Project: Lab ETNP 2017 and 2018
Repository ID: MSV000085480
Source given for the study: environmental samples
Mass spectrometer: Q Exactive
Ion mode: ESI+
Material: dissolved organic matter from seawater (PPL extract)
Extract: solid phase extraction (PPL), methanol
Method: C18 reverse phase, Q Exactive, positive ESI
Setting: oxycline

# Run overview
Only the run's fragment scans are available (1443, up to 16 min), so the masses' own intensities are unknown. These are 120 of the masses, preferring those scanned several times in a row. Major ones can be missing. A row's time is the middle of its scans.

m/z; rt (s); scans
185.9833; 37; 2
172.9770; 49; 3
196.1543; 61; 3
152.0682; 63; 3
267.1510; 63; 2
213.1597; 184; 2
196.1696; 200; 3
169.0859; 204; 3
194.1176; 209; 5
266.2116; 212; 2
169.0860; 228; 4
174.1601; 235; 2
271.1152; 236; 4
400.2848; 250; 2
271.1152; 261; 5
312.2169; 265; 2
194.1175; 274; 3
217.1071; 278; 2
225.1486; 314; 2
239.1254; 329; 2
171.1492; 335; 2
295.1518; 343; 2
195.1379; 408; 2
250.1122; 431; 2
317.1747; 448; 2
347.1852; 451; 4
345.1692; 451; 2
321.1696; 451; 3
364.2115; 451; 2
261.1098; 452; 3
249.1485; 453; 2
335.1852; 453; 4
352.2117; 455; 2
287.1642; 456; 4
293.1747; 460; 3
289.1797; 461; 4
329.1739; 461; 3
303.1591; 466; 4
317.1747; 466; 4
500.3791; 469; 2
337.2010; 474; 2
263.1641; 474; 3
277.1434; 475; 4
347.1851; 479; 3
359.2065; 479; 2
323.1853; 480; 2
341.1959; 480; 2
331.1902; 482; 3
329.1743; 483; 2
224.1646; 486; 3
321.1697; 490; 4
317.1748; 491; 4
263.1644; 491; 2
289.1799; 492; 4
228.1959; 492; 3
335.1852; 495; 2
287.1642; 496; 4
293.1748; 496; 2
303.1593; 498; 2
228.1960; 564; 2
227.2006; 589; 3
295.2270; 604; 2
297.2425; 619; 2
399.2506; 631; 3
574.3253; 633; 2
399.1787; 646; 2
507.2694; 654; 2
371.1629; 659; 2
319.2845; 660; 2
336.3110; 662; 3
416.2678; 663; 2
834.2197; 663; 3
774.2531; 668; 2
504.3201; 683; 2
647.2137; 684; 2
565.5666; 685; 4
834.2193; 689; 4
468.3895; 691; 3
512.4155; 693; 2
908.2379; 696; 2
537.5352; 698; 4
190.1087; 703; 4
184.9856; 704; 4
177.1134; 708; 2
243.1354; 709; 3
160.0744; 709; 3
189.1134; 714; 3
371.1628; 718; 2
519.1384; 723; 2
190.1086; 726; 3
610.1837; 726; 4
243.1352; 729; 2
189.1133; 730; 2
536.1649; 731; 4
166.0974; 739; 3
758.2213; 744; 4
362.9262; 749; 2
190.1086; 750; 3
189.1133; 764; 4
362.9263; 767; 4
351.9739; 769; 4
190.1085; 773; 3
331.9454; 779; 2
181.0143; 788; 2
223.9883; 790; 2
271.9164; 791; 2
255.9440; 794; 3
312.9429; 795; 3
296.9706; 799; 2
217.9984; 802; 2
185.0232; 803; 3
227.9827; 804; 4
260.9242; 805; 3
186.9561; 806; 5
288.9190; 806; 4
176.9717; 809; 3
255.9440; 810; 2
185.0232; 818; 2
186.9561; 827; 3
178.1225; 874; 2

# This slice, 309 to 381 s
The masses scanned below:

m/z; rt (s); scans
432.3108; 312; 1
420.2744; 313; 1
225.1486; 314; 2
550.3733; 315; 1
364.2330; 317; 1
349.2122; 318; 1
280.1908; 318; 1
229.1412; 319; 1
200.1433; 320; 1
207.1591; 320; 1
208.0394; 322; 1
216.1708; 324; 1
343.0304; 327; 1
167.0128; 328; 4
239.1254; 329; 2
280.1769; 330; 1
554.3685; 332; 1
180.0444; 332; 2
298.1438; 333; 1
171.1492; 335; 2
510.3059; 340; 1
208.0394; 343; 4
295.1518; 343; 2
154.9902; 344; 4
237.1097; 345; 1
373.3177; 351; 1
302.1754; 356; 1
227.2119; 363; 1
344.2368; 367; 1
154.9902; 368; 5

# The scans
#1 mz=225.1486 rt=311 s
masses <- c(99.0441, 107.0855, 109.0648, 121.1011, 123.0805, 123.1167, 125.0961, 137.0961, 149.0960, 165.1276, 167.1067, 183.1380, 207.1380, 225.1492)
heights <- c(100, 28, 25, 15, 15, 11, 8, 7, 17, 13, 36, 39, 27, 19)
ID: Ion formula C13H21O3+; adduct and structure open.

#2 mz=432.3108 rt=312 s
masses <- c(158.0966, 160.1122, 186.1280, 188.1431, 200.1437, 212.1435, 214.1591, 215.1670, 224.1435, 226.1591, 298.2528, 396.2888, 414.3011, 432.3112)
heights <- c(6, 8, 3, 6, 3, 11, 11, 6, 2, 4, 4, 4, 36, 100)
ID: Ion formula C26H42NO4+; adduct and structure open.

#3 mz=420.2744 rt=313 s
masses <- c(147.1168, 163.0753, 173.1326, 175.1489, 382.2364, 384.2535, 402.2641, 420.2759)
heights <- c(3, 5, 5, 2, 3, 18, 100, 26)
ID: Fragment formulas: 402.2641 C24H36NO4+, 384.2535 C24H34NO3+. Ion C24H38NO5+, likely [M+H]+ of C24H37NO5; structure open.

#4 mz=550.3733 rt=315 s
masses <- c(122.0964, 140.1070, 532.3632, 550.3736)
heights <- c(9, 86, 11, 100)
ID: Fragment formulas: 532.3632 C31H50NO6+, 140.1070 C8H14NO+. Ion C31H52NO7+, likely [M+H]+ of C31H51NO7; structure open.

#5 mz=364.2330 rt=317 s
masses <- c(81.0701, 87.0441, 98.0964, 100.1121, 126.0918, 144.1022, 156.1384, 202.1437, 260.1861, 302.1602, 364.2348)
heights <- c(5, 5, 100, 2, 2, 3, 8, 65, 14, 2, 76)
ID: Ion formula C17H34NO7+; adduct and structure open. Class: Carboxylic acids and derivatives.

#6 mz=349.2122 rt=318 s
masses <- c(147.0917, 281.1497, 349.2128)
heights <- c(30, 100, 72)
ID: Fragments: 281.1497 C14H21N2O4+, 147.0917 C9H11N2+. Ion formula C19H29N2O4+; adduct and structure open.

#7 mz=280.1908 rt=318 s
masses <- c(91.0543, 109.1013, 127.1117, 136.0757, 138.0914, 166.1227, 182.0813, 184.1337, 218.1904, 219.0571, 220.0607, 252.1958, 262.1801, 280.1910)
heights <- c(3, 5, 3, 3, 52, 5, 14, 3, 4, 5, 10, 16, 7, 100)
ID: Peaks explained: 262.1801 C16H24NO2+, 252.1958 C15H26NO2+, 182.0813 C9H12NO3+, 166.1227 C10H16NO+, 138.0914 C8H12NO+, 109.1013 C8H13+. Ion formula C16H26NO3+; adduct and structure open.

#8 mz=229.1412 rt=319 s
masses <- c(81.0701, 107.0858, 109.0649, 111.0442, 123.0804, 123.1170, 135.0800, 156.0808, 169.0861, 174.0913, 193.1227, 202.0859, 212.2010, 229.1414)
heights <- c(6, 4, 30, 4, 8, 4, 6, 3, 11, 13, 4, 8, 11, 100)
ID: Ion formula C10H22NaO4+; adduct and structure open. This ion alone may not settle the call.

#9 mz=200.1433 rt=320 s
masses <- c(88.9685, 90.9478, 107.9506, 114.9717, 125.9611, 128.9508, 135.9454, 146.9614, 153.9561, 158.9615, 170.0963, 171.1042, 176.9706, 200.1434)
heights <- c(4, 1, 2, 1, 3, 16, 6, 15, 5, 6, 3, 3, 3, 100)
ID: Likely inorganic or metal-containing ion.

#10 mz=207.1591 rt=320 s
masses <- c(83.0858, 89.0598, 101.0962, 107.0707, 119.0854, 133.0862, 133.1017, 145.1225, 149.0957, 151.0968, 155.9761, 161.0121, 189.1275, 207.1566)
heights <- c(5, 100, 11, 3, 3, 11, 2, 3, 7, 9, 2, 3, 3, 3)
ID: C10H22O4, seen as [M+H]+; assigned to Triethylene glycol monobutyl ether, CCCCOCCOCCOCCO.
Structure candidates for C10H22O4 [M+H]+, most likely first: Triethylene glycol monobutyl ether, CCCCOCCOCCOCCO, p=0.96; other, p=0.04

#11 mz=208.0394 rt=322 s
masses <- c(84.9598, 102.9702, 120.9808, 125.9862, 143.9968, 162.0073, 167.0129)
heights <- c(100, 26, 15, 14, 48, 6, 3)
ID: Reads as calcium adduct ion (CaC7H10N3O2+).

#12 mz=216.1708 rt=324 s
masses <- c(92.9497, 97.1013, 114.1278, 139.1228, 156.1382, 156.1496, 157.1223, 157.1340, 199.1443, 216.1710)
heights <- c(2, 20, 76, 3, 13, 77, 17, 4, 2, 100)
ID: Ion C10H22N3O2+, likely [M+H]+ of C10H21N3O2; structure open.

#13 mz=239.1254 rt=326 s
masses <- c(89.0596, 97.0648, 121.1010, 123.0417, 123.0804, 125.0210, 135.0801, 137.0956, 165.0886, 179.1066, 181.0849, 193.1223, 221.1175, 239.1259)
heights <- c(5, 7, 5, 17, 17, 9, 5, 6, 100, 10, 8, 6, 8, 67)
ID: Ion C11H20NaO4+, likely [M+Na]+ of C11H20O4; structure open.

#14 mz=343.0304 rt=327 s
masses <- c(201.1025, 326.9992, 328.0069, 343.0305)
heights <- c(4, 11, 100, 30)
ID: Ranked ion formulas (unconfirmed): C17H12ClN2O2S+, score 0.49; C13H11O11+, score 0.30.

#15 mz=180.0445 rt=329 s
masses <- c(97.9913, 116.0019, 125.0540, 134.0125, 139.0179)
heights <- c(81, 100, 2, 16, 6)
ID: Reads as calcium adduct ion (CaC6H10N3O+).

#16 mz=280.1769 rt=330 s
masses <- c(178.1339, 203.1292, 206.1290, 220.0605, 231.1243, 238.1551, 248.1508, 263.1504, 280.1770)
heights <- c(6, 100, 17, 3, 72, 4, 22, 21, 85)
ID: Ion C13H22N5O2+, likely [M+H]+ of C13H21N5O2; structure open.

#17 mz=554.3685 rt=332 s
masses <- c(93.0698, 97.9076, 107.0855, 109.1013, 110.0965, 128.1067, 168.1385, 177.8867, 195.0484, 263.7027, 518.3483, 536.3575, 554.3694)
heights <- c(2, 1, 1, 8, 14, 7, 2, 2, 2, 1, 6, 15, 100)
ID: Assigned ions: 536.3575 C30H50NO7+, 110.0965 C7H12N+, 109.1013 C8H13+. Formula only (level 4): C30H51NO8, [M+H]+.

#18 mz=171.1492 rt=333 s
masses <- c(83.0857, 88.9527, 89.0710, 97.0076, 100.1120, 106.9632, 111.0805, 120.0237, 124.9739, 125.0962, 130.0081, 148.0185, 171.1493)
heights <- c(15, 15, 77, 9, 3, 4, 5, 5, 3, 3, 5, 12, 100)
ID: Ion C9H19N2O+, likely [M+H]+ of C9H18N2O; structure open. This scan alone may not settle the call.

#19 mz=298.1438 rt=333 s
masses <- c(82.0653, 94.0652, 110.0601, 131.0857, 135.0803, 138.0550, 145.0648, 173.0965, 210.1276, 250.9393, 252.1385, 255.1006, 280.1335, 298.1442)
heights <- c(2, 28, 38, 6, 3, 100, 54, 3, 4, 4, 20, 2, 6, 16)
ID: Peaks explained: 280.1335 C18H18NO2+, 252.1385 C17H18NO+, 145.0648 C10H9O+, 138.0550 C7H8NO2+, 110.0601 C6H8NO+, 94.0652 C6H8N+. Ion C18H20NO3+, likely [M+H]+ of C18H19NO3; structure open.

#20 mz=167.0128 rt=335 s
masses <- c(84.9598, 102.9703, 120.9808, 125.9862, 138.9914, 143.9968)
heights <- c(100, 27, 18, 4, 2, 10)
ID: Likely inorganic or metal-containing ion.

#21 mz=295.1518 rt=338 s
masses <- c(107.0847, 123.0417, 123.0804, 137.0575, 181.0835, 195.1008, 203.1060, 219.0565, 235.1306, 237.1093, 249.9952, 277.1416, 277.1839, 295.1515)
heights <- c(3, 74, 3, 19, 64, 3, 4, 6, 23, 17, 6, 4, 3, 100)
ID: Neutral losses: C2H4O2 to 235.1306. Ion formula probably C14H24NaO5+.

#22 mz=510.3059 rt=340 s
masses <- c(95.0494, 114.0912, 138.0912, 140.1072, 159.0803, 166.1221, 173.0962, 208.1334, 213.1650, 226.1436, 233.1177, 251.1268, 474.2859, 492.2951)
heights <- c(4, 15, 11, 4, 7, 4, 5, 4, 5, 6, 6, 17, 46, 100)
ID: Assigned ions: 492.2951 C27H42NO7+, 474.2859 C27H40NO6+, 114.0912 C6H12NO+. Ion formula C27H44NO8+; adduct and structure open.

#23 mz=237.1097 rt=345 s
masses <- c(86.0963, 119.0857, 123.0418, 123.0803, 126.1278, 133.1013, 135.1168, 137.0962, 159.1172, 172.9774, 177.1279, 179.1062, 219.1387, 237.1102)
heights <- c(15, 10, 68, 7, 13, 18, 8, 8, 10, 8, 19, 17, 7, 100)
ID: Low-mass fragments fit 137.0962 C9H13O+, 135.1168 C10H15+, 123.0803 C8H11O+, 86.0963 C5H12N+. Possible markers: 86.0963 (leucine or isoleucine immonium).

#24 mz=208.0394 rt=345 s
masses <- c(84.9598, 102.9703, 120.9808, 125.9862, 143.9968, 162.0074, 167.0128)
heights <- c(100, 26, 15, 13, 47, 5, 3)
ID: Reads as calcium adduct ion (CaC7H10N3O2+).

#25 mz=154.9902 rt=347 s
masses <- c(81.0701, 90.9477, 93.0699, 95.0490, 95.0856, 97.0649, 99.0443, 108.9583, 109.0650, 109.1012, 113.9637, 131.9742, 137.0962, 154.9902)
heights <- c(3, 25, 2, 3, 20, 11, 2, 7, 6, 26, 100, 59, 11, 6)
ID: Reads as iron adduct ion (FeC4H7N2O+).

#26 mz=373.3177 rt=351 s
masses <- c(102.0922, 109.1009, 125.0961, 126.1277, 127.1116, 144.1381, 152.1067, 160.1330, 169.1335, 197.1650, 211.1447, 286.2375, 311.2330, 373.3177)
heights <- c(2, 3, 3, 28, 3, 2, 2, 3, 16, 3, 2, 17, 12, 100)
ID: Low-mass fragments fit 169.1335 C9H17N2O+, 127.1116 C8H15O+, 126.1277 C8H16N+, 125.0961 C8H13O+, 109.1009 C8H13+. Ranked ion formulas (unconfirmed): C19H41N4O3+, score 0.17.

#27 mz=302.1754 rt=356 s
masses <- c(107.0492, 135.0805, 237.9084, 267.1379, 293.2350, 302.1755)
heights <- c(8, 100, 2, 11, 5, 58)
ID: Ion formula C18H24NO3+; adduct and structure open.

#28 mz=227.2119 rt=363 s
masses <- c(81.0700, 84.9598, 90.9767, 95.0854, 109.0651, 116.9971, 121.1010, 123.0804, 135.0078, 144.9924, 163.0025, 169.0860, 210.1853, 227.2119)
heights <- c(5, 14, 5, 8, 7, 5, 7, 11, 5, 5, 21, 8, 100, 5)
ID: Neutral losses: NH3 to 210.1853. Ion C13H27N2O+, likely [M+H]+ of C13H26N2O; structure open.

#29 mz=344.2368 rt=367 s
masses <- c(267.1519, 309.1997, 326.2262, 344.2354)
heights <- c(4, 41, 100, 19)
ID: Neutral losses: H2O to 326.2262, H2O + NH3 to 309.1997. Ion formula probably C17H34N3O2S+.

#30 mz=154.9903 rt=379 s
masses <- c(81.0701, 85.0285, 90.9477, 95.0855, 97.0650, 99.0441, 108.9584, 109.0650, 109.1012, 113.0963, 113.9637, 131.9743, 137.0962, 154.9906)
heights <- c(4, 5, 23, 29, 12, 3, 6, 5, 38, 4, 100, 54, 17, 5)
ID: Reads as iron adduct ion (FeC4H7N2O+).

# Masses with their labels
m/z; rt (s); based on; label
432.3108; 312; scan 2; C26H42NO4+
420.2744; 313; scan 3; probably C24H37NO5 [M+H]+
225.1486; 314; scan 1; C13H21O3+
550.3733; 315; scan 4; probably C31H51NO7 [M+H]+
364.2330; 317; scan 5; C17H34NO7+
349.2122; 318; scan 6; C19H29N2O4+
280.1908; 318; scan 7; C16H26NO3+
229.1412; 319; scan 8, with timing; probably [M+Na]+ of the molecule that gives 207.1591 (Triethylene glycol monobutyl ether), usually a lab contaminant
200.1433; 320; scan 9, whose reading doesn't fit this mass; unlabelled
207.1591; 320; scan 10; Triethylene glycol monobutyl ether, C10H22O4 [M+H]+, usually a lab contaminant
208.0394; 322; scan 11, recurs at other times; probably a calcium adduct ion (perhaps background, or a peak's tail)
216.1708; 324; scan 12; probably C10H21N3O2 [M+H]+
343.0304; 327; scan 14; unlabelled
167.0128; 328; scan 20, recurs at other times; probably an inorganic or metal-containing ion (perhaps background, or a peak's tail)
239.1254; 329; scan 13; probably C11H20O4 [M+Na]+
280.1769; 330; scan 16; probably C13H21N5O2 [M+H]+
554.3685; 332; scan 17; probably C30H51NO8 [M+H]+
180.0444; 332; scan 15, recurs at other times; probably a calcium adduct ion (perhaps background, or a peak's tail)
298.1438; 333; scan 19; probably C18H19NO3 [M+H]+
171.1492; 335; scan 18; probably C9H18N2O [M+H]+
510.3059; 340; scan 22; C27H44NO8+
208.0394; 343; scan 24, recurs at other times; probably a calcium adduct ion (perhaps background, or a peak's tail)
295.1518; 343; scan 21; tentatively C14H24NaO5+
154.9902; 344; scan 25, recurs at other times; probably an iron adduct ion (perhaps background, or a peak's tail)
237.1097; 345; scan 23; unlabelled
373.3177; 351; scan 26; unlabelled
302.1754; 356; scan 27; C18H24NO3+
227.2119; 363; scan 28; probably C13H26N2O [M+H]+
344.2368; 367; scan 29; tentatively C17H34N3O2S+
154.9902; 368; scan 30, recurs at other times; probably an iron adduct ion (perhaps background, or a peak's tail)

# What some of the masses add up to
- At 320 s, 2 masses probably come from one molecule, Triethylene glycol monobutyl ether (C10H22O4), usually a lab contaminant: 207.1591 [M+H]+ and 229.1412 [M+Na]+.